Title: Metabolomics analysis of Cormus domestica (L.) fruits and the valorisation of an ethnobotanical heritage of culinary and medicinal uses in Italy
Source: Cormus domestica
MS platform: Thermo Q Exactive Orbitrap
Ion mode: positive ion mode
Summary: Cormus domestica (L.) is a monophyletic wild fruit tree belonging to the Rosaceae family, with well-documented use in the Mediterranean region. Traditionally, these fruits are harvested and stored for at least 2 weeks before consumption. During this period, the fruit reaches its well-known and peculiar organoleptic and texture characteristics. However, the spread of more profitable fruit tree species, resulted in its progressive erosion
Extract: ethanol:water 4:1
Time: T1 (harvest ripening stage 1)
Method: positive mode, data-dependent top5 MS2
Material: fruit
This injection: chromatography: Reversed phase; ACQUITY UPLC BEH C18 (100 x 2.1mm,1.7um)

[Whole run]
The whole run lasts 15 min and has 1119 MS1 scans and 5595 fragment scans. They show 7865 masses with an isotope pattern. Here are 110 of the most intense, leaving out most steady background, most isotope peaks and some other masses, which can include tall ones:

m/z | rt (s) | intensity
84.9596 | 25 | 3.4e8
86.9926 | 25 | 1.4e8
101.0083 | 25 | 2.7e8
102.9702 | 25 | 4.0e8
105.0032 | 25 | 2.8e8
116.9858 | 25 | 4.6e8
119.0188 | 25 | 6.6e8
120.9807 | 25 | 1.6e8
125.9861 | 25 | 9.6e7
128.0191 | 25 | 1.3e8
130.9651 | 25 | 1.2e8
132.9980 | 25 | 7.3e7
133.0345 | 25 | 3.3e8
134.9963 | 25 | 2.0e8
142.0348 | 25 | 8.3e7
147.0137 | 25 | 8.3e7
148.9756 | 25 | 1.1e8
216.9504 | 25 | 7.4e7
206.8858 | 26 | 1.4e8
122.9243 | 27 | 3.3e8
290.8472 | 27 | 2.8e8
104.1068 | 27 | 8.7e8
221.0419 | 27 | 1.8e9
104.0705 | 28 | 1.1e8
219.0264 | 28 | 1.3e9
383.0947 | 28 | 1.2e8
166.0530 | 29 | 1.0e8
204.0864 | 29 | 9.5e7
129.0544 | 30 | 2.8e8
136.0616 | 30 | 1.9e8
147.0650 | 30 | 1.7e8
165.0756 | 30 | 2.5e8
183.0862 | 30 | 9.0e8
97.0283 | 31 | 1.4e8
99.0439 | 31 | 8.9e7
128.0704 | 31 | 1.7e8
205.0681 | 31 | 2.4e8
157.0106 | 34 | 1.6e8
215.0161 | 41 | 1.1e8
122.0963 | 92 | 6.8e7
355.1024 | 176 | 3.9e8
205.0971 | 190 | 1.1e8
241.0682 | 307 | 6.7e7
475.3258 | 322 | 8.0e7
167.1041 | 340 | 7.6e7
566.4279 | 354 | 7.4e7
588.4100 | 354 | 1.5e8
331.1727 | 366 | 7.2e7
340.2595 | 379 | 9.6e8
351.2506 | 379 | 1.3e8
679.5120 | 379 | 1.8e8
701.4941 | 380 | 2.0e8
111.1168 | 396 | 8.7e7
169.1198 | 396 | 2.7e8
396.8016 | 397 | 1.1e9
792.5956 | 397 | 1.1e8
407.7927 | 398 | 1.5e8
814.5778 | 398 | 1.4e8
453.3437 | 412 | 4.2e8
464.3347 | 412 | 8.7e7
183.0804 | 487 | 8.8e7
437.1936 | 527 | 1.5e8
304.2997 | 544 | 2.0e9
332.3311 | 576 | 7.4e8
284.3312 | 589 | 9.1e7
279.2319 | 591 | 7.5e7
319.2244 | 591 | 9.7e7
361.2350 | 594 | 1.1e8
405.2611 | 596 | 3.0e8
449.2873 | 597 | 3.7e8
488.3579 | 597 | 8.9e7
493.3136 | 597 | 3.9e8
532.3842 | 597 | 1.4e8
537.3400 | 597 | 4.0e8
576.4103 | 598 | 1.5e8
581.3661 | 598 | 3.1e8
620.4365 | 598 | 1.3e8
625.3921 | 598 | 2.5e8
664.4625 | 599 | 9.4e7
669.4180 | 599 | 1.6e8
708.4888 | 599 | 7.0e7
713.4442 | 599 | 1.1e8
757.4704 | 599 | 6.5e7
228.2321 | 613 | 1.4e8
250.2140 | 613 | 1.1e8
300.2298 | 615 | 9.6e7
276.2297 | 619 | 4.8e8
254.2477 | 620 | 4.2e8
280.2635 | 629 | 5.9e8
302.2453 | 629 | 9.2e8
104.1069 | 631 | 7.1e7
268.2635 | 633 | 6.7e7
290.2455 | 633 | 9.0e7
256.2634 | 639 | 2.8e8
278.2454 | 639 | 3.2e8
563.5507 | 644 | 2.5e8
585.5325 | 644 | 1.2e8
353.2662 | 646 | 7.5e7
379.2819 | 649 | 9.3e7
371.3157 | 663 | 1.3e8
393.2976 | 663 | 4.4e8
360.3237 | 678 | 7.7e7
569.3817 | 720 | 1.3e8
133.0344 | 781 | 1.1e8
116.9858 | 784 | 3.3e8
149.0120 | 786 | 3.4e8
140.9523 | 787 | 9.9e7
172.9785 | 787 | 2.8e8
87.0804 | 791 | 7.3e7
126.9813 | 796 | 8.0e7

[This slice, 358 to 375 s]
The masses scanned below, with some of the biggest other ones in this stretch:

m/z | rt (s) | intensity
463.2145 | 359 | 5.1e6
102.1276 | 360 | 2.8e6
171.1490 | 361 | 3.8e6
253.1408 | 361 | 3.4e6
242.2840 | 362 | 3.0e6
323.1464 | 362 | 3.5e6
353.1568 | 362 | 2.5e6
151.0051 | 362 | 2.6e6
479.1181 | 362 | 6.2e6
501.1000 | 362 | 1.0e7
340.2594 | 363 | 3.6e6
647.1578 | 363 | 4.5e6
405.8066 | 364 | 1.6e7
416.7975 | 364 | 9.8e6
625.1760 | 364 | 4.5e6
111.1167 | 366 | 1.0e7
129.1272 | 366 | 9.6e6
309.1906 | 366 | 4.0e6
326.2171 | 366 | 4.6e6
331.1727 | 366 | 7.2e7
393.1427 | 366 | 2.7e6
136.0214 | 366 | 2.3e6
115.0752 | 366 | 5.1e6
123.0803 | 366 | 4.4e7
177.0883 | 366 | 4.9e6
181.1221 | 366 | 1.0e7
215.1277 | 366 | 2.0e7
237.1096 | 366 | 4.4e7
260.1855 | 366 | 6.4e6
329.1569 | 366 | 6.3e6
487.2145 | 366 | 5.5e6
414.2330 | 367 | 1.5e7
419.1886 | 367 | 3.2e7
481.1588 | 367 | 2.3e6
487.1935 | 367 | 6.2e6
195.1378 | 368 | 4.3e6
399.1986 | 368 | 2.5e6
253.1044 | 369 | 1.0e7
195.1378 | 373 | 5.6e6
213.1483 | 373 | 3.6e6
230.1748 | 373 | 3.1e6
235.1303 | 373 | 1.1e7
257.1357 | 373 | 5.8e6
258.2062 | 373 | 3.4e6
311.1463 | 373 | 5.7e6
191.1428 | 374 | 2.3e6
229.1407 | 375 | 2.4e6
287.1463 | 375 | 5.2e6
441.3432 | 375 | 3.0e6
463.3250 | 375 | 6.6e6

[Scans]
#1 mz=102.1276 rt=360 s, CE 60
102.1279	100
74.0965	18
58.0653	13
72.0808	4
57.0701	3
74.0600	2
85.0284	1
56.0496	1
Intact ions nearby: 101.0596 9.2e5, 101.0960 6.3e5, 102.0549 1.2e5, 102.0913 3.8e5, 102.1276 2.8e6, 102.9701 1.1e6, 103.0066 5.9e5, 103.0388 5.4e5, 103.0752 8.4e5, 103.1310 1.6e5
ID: [M+H]+ of C6H15N; best candidate, uncertain: Triethylamine, CCN(CC)CC. Likely class: Organonitrogen compounds.
Candidates for C6H15N [M+H]+, with the chance of each: Triethylamine, CCN(CC)CC 0.62; other 0.38
Peak assignments: 102.1279 precursor; 74.0965 C4H12N+ loss of C2H4; 72.0808 C4H10N+ loss of C2H6; 58.0653 C3H8N+ loss of C3H8; 57.0701 C4H9+ loss of C2H7N

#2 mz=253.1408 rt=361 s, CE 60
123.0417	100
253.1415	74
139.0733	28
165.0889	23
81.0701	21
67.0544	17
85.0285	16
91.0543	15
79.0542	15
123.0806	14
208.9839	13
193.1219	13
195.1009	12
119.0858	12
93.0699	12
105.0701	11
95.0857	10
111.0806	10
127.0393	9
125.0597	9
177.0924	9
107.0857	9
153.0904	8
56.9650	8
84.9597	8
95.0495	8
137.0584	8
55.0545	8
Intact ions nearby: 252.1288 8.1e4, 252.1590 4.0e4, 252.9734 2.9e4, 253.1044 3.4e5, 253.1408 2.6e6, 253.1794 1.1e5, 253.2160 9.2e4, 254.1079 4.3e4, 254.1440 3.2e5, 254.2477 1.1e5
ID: Tentative composition C12H22NaO4+.
Peak assignments: 253.1415 precursor; 193.1219 C12H17O2+; 165.0889 C8H14NaO2+ loss of C4H8O2; 153.0904 C9H13O2+; 139.0733 C6H12NaO2+ loss of C6H10O2; 137.0584 C6H10NaO2+ loss of C6H12O2; 127.0393 C6H7O3+; 125.0597 C7H9O2+; 123.0806 C8H11O+; 123.0417 C5H8NaO2+ loss of C7H14O2; 119.0858 C9H11+; 111.0806 C7H11O+ loss of C5H11NaO3; 107.0857 C8H11+; 105.0701 C8H9+; 95.0857 C7H11+ loss of C5H11NaO4; 95.0495 C6H7O+; 93.0699 C7H9+; 91.0543 C7H7+; 85.0285 C4H5O2+ loss of C8H17NaO2; 81.0701 C6H9+ loss of C6H13NaO4; 79.0542 C6H7+; 67.0544 C5H7+ loss of C7H15NaO4; 55.0545 C4H7+ loss of C8H15NaO4

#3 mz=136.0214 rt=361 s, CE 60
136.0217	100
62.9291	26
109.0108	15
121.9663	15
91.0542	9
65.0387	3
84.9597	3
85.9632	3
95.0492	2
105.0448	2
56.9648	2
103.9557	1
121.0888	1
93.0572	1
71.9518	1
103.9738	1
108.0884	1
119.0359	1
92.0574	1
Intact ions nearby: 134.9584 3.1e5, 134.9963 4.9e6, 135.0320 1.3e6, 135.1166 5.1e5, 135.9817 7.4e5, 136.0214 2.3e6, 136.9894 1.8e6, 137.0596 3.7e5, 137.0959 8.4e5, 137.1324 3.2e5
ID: Tentative composition C7H6NS+.

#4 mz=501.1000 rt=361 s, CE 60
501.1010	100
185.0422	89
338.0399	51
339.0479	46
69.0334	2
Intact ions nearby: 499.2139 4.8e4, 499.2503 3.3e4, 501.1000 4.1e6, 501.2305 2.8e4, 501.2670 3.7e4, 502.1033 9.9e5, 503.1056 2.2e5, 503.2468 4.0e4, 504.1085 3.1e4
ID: Tentatively Isorhamnetin-3-O-glucoside, COc1cc(-c2oc3cc(O)cc(O)c3c(=O)c2OC2OC(CO)C(O)C(O)C2O)ccc1O or a related isomer (C22H22O12, [M+Na]+). Likely class: Flavonoids.
Peak assignments: 501.1010 precursor; 339.0479 C16H12NaO7+ loss of C6H10O5; 338.0399 C16H11NaO7+•; 185.0422 C6H10NaO5+

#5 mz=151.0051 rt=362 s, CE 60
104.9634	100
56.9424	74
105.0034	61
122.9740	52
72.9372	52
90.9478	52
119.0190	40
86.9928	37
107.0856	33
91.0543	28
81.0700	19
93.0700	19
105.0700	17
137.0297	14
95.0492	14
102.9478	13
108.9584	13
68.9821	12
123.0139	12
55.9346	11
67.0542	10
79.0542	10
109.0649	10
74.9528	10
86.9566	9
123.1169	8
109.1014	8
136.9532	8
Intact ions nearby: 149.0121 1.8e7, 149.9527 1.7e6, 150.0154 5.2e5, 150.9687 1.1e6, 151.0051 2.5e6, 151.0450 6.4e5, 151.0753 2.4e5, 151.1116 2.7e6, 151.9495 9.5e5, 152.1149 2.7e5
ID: Reads as inorganic or metal-containing ion. The spectrum may be mixed.

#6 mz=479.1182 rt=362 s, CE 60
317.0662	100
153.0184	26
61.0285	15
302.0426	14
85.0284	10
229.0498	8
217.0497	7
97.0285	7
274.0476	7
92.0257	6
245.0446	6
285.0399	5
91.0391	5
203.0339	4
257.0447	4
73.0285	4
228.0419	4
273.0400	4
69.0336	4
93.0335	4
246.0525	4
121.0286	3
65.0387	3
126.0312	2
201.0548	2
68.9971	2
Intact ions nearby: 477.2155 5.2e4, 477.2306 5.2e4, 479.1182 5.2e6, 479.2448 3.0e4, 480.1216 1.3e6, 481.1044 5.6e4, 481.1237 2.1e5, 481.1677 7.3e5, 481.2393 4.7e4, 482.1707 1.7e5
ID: Appears at about the same time as scan 4, and the two masses fit one molecule, C22H22O12, as [M+Na]+ there and [M+H]+ here. [M+H]+, C22H22O12, COc1cc(-c2oc3cc(O)cc(O)c3c(=O)c2OC2OC(CO)C(O)C(O)C2O)ccc1O, Isorhamnetin-3-O-glucoside [level 2] Isomers are not excluded.
Peak assignments: 317.0662 C16H13O7+ loss of C6H10O5; 302.0426 C15H10O7+•; 285.0399 C15H9O6+ loss of C7H14O6; 273.0400 C14H9O6+; 257.0447 C14H9O5+; 245.0446 C13H9O5+; 229.0498 C13H9O4+; 217.0497 C12H9O4+; 203.0339 C11H7O4+; 201.0548 C12H9O3+; 153.0184 C7H5O4+; 121.0286 C7H5O2+; 97.0285 C5H5O2+; 93.0335 C6H5O+; 91.0391 C3H7O3+; 85.0284 C4H5O2+; 73.0285 C3H5O2+; 69.0336 C4H5O+; 68.9971 C3HO2+; 65.0387 C5H5+; 61.0285 C2H5O2+

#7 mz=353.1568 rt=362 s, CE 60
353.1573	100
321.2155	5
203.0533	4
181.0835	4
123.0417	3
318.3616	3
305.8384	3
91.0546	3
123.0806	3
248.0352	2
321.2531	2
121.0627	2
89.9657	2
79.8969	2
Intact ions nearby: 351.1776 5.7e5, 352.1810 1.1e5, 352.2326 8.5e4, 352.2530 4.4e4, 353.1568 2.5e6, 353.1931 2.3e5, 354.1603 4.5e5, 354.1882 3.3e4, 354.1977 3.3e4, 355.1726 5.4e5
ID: Ion formula C16H26NaO7+; adduct and structure open. This scan alone may not settle the call.

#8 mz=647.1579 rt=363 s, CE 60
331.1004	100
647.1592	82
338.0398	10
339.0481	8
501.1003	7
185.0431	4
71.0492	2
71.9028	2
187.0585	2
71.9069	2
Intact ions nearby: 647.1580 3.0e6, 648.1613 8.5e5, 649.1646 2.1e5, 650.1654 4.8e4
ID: [M+Na]+ of C28H32O16; probably isorhamnetin-3-O-rutinoside, COc1cc(-c2oc3cc(O)cc(O)c3c(=O)c2OC2OC(COC3OC(C)C(O)C(O)C3O)C(O)C(O)C2O)ccc1O or a near isomer.
Peak assignments: 647.1592 precursor; 501.1003 C22H22NaO12+ loss of C6H10O4; 339.0481 C16H12NaO7+; 331.1004 C12H20NaO9+

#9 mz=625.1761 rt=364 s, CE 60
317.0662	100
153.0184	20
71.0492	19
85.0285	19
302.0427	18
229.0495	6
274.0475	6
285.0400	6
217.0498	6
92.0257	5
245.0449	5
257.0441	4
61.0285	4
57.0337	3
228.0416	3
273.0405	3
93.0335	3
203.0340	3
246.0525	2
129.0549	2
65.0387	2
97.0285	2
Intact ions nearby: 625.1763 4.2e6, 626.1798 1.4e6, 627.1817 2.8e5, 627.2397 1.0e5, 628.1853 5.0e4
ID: Elutes with scan 8, and the two masses fit one molecule, C28H32O16, as [M+Na]+ there and [M+H]+ here. So this ion is probably C28H33O16+.
Peak assignments: 317.0662 C16H13O7+; 302.0427 C15H10O7+•; 285.0400 C15H9O6+; 245.0449 C13H9O5+; 229.0495 C13H9O4+; 217.0498 C12H9O4+; 153.0184 C7H5O4+; 85.0285 C4H5O2+; 71.0492 C4H7O+

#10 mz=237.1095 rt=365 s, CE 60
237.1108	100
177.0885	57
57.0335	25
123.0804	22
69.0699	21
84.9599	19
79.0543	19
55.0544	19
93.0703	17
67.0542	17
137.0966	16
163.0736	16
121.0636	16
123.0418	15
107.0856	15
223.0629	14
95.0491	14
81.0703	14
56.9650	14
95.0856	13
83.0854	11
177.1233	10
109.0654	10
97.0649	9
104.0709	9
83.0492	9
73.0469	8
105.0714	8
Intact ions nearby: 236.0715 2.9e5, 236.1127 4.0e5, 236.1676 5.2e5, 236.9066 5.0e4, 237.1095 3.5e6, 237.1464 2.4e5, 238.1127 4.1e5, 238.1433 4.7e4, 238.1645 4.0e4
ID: C11H18NaO4+; most likely C11H18O4 as [M+Na]+. No structure assigned.
Peak assignments: 237.1108 precursor; 177.0885 C9H14NaO2+ loss of C2H4O2; 163.0736 C8H12NaO2+ loss of C3H6O2; 137.0966 C9H13O+ loss of C2H5NaO3; 123.0804 C8H11O+ loss of C3H7NaO3; 123.0418 C5H8NaO2+ loss of C6H10O2; 109.0654 C7H9O+ loss of C4H9NaO3; 107.0856 C8H11+ loss of C3H7NaO4; 97.0649 C6H9O+ loss of C5H9NaO3; 95.0856 C7H11+ loss of C4H7NaO4; 95.0491 C6H7O+ loss of C5H11NaO3; 93.0703 C7H9+ loss of C4H9NaO4; 83.0854 C6H11+ loss of C5H7NaO4; 83.0492 C5H7O+ loss of C6H11NaO3; 81.0703 C6H9+ loss of C5H9NaO4; 79.0543 C6H7+ loss of C5H11NaO4; 69.0699 C5H9+ loss of C6H9NaO4; 67.0542 C5H7+ loss of C6H11NaO4; 57.0335 C3H5O+ loss of C8H13NaO3; 55.0544 C4H7+ loss of C7H11NaO4

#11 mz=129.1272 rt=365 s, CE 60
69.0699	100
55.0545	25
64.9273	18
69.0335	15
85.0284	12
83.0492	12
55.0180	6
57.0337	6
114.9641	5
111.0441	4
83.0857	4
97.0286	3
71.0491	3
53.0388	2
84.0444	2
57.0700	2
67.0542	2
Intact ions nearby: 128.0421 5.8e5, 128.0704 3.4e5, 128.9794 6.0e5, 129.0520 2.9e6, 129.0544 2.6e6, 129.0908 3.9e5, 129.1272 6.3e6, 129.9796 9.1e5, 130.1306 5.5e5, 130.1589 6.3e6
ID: C8H17O+; most likely C8H16O as [M+H]+. No structure assigned. The spectrum may be mixed.
Peak assignments: 69.0699 C5H9+ loss of C3H8O; 57.0337 C3H5O+ loss of C5H12; 55.0545 C4H7+ loss of C4H10O

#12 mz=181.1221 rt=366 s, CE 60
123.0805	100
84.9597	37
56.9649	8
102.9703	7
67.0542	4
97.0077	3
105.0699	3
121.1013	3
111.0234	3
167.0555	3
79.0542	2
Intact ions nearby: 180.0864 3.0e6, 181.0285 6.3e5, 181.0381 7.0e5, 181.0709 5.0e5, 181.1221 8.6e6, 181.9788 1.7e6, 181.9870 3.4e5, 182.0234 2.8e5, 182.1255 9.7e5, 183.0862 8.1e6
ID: Tentative composition C11H17O2+.
Candidates for C11H16O2 [M+H]+, with the chance of each: 3-methyl-2-(3-oxobutyl)cyclohex-2-en-1-one, CC(=O)CCC1=C(C)CCCC1=O 0.15; 3-methyl-2-(4-oxopentyl)cyclopent-2-en-1-one, CC(=O)CCCC1=C(C)CCC1=O 0.03; other 0.82
Peak assignments: 123.0805 C8H11O+ loss of C3H6O

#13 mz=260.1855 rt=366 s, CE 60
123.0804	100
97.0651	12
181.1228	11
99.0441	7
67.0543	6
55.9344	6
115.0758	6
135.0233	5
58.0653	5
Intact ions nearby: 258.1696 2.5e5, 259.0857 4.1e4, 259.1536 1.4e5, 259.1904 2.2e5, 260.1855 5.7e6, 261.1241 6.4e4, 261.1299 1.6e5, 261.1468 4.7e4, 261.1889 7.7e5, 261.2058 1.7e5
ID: Ion formula C13H26NO4+; adduct and structure open.
Peak assignments: 181.1228 C11H17O2+; 123.0804 C8H11O+; 115.0758 C6H11O2+ loss of C7H15NO2; 99.0441 C5H7O2+ loss of C8H19NO2; 97.0651 C6H9O+ loss of C7H17NO3; 67.0543 C5H7+ loss of C8H19NO4

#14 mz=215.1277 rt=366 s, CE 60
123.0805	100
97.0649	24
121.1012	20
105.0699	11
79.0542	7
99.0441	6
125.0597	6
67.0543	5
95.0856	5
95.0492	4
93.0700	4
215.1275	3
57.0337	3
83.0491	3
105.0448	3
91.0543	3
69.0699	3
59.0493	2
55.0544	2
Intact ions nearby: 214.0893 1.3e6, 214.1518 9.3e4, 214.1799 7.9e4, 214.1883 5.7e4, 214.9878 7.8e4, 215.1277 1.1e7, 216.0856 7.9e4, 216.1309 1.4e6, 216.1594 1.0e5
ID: Appears at about the same time as scan 10, and together they fit one molecule, C11H18O4, as [M+Na]+ there and [M+H]+ here. That would make the ion C11H19O4+.
Peak assignments: 215.1275 precursor; 125.0597 C7H9O2+ loss of C4H10O2; 123.0805 C8H11O+ loss of C3H8O3; 121.1012 C9H13+ loss of C2H6O4; 105.0699 C8H9+; 99.0441 C5H7O2+ loss of C6H12O2; 97.0649 C6H9O+ loss of C5H10O3; 95.0856 C7H11+ loss of C4H8O4; 95.0492 C6H7O+ loss of C5H12O3; 79.0542 C6H7+ loss of C5H12O4; 67.0543 C5H7+ loss of C6H12O4

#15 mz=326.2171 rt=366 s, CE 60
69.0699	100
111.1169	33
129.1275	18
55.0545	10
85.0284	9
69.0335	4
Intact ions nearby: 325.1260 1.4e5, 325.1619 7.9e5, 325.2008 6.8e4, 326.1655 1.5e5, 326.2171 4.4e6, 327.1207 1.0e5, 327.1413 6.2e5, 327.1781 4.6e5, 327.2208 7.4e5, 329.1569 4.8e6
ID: C14H32NO7+; most likely C14H28O7 as [M+NH4]+. No structure assigned. Likely class: Fatty Acyls.
Peak assignments: 129.1275 C8H17O+ loss of C6H15NO6; 111.1169 C8H15+; 85.0284 C4H5O2+; 69.0699 C5H9+; 55.0545 C4H7+

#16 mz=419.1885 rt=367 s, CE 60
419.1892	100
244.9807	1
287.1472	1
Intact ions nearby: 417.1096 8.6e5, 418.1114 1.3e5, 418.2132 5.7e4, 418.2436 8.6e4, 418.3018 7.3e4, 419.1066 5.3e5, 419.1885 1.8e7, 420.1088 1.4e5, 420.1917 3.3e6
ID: Ion formula C17H32NaO10+; adduct and structure open. This ion alone may not settle the call.

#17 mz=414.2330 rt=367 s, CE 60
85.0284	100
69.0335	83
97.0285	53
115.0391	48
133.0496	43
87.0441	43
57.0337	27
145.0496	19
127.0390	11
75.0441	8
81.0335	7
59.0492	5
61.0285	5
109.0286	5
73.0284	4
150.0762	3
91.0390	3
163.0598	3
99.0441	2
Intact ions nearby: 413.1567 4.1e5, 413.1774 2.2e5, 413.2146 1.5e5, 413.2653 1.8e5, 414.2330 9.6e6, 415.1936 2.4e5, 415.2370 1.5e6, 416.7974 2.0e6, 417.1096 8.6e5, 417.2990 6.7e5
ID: Tentatively hexyl 6-O-pentopyranosylhexopyranoside, CCCCCCOC1OC(COC2OCC(O)C(O)C2O)C(O)C(O)C1O or a related isomer (C17H32O10, [M+NH4]+). Likely class: Fatty Acyls.
Peak assignments: 145.0496 C6H9O4+; 133.0496 C5H9O4+; 127.0390 C6H7O3+; 115.0391 C5H7O3+; 109.0286 C6H5O2+; 97.0285 C5H5O2+; 87.0441 C4H7O2+; 85.0284 C4H5O2+; 81.0335 C5H5O+; 75.0441 C3H7O2+; 69.0335 C4H5O+; 61.0285 C2H5O2+; 59.0492 C3H7O+; 57.0337 C3H5O+

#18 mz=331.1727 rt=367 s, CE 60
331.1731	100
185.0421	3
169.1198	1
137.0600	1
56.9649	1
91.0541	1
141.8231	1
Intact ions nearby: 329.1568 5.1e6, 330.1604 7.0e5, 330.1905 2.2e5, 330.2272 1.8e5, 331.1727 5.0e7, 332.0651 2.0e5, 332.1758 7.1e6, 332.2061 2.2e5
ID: Comes out with scan 15, and the two masses fit one molecule, C14H28O7, as [M+NH4]+ there and [M+Na]+ here. So this ion is probably C14H28NaO7+.
Peak assignments: 331.1731 precursor; 185.0421 C6H10NaO5+ loss of C8H18O2; 169.1198 C8H18NaO2+ loss of C6H10O5; 137.0600 C8H9O2+; 91.0541 C7H7+

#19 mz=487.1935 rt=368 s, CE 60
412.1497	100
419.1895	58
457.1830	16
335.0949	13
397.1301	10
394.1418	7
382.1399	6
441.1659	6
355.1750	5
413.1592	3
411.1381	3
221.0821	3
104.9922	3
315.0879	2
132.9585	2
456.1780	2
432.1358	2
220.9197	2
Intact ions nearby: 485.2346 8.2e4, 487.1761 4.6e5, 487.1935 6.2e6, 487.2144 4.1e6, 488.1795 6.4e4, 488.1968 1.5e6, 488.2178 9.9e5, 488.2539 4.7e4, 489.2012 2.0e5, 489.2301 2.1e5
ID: Precursor loses CH2O to 457.1830. Formula: undetermined. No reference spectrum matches.

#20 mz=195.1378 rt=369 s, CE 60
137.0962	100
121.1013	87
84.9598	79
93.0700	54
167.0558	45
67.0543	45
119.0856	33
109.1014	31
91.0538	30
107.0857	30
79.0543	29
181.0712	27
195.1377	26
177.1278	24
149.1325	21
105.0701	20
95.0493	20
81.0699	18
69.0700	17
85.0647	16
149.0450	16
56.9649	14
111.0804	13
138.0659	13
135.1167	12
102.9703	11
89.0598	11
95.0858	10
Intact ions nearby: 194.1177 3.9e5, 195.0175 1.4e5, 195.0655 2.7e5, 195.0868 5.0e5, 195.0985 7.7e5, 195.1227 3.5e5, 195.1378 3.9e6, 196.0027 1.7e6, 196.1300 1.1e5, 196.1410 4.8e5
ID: Ion formula C12H19O2+; adduct and structure open.
Peak assignments: 195.1377 precursor; 177.1278 C12H17O+ loss of H2O; 149.1325 C11H17+ loss of CH2O2; 137.0962 C9H13O+ loss of C3H6O; 135.1167 C10H15+ loss of C2H4O2; 121.1013 C9H13+ loss of C3H6O2; 119.0856 C9H11+ loss of C3H8O2; 111.0804 C7H11O+ loss of C5H8O; 109.1014 C8H13+ loss of C4H6O2; 107.0857 C8H11+ loss of C4H8O2; 105.0701 C8H9+ loss of C4H10O2; 95.0858 C7H11+ loss of C5H8O2; 95.0493 C6H7O+ loss of C6H12O; 93.0700 C7H9+ loss of C5H10O2; 91.0538 C7H7+ loss of C5H12O2; 85.0647 C5H9O+ loss of C7H10O; 81.0699 C6H9+ loss of C6H10O2; 79.0543 C6H7+ loss of C6H12O2; 69.0700 C5H9+ loss of C7H10O2; 67.0543 C5H7+ loss of C7H12O2

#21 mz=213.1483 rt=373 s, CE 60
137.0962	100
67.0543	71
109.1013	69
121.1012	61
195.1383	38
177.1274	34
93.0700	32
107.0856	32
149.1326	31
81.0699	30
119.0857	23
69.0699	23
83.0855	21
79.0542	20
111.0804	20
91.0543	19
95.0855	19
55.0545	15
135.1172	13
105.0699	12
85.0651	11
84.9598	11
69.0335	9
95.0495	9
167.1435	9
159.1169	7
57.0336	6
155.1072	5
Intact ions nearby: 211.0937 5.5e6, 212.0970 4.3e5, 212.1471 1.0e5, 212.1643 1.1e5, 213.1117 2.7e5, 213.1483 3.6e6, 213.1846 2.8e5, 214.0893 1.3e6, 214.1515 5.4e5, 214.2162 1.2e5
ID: Ion formula C12H21O3+; adduct and structure open.
Peak assignments: 195.1383 C12H19O2+ loss of H2O; 177.1274 C12H17O+ loss of 2 H2O; 167.1435 C11H19O+ loss of CH2O2; 159.1169 C12H15+ loss of 3 H2O; 155.1072 C9H15O2+ loss of C3H6O; 149.1326 C11H17+ loss of CH2O2 + H2O; 137.0962 C9H13O+ loss of C3H8O2; 135.1172 C10H15+ loss of C2H6O3; 121.1012 C9H13+ loss of C3H8O3; 119.0857 C9H11+; 111.0804 C7H11O+ loss of C5H10O2; 109.1013 C8H13+ loss of C4H8O3; 107.0856 C8H11+ loss of C4H10O3; 105.0699 C8H9+; 95.0855 C7H11+ loss of C5H10O3; 95.0495 C6H7O+ loss of C6H14O2; 93.0700 C7H9+ loss of C5H12O3; 91.0543 C7H7+; 85.0651 C5H9O+ loss of C7H12O2; 83.0855 C6H11+ loss of C6H10O3; 81.0699 C6H9+ loss of C6H12O3; 79.0542 C6H7+ loss of C6H14O3; 69.0699 C5H9+ loss of C7H12O3; 69.0335 C4H5O+ loss of C8H16O2; 67.0543 C5H7+ loss of C7H14O3; 57.0336 C3H5O+ loss of C9H16O2; 55.0545 C4H7+ loss of C8H14O3

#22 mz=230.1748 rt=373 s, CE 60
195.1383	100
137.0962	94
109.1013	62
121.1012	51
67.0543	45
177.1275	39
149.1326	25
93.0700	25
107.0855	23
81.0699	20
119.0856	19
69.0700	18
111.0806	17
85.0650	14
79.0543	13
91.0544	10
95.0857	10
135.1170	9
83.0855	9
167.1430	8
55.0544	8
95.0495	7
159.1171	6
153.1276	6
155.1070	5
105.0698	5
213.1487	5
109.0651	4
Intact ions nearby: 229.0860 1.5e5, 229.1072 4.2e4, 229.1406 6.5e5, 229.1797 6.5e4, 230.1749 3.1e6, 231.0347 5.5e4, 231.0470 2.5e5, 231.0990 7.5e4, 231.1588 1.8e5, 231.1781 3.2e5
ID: C12H24NO3+; most likely C12H20O3 as [M+NH4]+. No structure assigned. Likely class: Lactones.
Peak assignments: 213.1487 C12H21O3+ loss of NH3; 195.1383 C12H19O2+ loss of H2O + NH3; 177.1275 C12H17O+ loss of 2 H2O + NH3; 167.1430 C11H19O+ loss of CH5NO2; 159.1171 C12H15+; 155.1070 C9H15O2+ loss of C3H9NO; 153.1276 C10H17O+ loss of C2H7NO2; 149.1326 C11H17+; 137.0962 C9H13O+; 135.1170 C10H15+; 121.1012 C9H13+; 119.0856 C9H11+; 111.0806 C7H11O+ loss of C5H13NO2; 109.1013 C8H13+ loss of C4H11NO3; 109.0651 C7H9O+; 107.0855 C8H11+; 105.0698 C8H9+; 95.0857 C7H11+ loss of C5H13NO3; 95.0495 C6H7O+; 93.0700 C7H9+; 91.0544 C7H7+; 85.0650 C5H9O+ loss of C7H15NO2; 83.0855 C6H11+ loss of C6H13NO3; 81.0699 C6H9+ loss of C6H15NO3; 79.0543 C6H7+; 69.0700 C5H9+ loss of C7H15NO3; 67.0543 C5H7+ loss of C7H17NO3; 55.0544 C4H7+ loss of C8H17NO3

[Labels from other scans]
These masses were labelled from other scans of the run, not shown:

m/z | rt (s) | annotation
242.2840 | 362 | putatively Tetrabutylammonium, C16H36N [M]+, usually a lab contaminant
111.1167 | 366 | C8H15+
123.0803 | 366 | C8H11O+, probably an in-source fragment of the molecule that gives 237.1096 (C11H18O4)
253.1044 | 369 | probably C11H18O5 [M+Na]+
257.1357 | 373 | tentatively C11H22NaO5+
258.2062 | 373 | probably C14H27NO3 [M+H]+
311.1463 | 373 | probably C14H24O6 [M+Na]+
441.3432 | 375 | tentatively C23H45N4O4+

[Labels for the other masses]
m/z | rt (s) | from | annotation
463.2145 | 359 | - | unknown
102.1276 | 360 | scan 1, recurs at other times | tentatively Triethylamine, C6H15N [M+H]+, usually a lab contaminant (perhaps background, or a peak's tail)
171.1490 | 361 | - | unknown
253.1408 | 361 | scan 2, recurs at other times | tentatively C12H22NaO4+ (perhaps background, or a peak's tail)
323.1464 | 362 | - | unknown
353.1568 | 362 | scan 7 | probably C16H26NaO7+
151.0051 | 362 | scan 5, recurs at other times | probably an inorganic or metal-containing ion (perhaps background, or a peak's tail)
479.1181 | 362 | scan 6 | putatively Isorhamnetin-3-O-glucoside or an isomer, C22H22O12 [M+H]+
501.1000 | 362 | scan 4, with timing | probably [M+Na]+ of the molecule that gives 479.1181 (putatively Isorhamnetin-3-O-glucoside or an isomer)
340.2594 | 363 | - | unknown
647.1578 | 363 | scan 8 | likely isorhamnetin-3-O-rutinoside or an isomer, C28H32O16 [M+Na]+
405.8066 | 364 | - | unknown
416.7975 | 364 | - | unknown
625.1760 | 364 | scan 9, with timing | probably [M+H]+ of the molecule that gives 647.1578 (likely isorhamnetin-3-O-rutinoside or an isomer)
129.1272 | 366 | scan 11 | probably C8H16O [M+H]+ (the spectrum may be mixed)
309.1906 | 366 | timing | probably [M+H]+ of the molecule that gives 331.1727 (C14H28O7)
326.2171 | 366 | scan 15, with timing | probably [M+NH4]+ of the molecule that gives 331.1727 (C14H28O7)
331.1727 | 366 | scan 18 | probably C14H28O7 [M+Na]+
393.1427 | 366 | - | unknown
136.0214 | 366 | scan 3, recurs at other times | tentatively C7H6NS+ (perhaps background, or a peak's tail)
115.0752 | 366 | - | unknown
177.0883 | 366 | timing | probably an in-source fragment of the molecule that gives 237.1096 (C11H18O4)
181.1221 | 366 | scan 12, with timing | C11H17O2+, probably an in-source fragment of the molecule that gives 260.1855 (C13H26NO4+)
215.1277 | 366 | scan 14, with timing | probably [M+H]+ of the molecule that gives 237.1096 (C11H18O4)
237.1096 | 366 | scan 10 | probably C11H18O4 [M+Na]+
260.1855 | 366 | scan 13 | C13H26NO4+
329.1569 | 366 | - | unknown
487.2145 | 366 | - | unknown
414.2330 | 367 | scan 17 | tentatively hexyl 6-O-pentopyranosylhexopyranoside or an isomer, C17H32O10 [M+NH4]+
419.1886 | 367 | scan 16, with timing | probably [M+Na]+ of the molecule that gives 414.2330 (tentatively hexyl 6-O-pentopyranosylhexopyranoside or an isomer)
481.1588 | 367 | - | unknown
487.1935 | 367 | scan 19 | unknown
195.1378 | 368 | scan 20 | C12H19O2+
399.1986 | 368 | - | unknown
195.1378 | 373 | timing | probably [M+H-H2O]+ of the molecule that gives 230.1748 (C12H20O3)
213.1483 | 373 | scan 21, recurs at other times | C12H21O3+ (perhaps background, or a peak's tail)
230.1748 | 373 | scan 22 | probably C12H20O3 [M+NH4]+
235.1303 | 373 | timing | probably [M+Na]+ of the molecule that gives 230.1748 (C12H20O3)
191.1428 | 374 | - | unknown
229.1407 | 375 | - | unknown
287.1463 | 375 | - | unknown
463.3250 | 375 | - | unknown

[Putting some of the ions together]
- At 362 s, 2 masses probably come from one molecule, putatively Isorhamnetin-3-O-glucoside or an isomer (C22H22O12): 479.1181 [M+H]+ and 501.1000 [M+Na]+.
- At 363 s, 2 masses probably come from one molecule, likely isorhamnetin-3-O-rutinoside or an isomer (C28H32O16): 647.1578 [M+Na]+ and 625.1760 [M+H]+.
- At 366 s, 3 masses probably come from one molecule, C14H28O7: 331.1727 [M+Na]+, 309.1906 [M+H]+ and 326.2171 [M+NH4]+.
- At 366 s, 4 masses probably come from one molecule, C11H18O4: 237.1096 [M+Na]+, 215.1277 [M+H]+, 123.0803 fragment and 177.0883 fragment.
- At 367 s, 2 masses probably come from one molecule, tentatively hexyl 6-O-pentopyranosylhexopyranoside or an isomer (C17H32O10): 414.2330 [M+NH4]+ and 419.1886 [M+Na]+.
- At 373 s, 3 masses probably come from one molecule, C12H20O3: 230.1748 [M+NH4]+, 235.1303 [M+Na]+ and 195.1378 [M+H-H2O]+.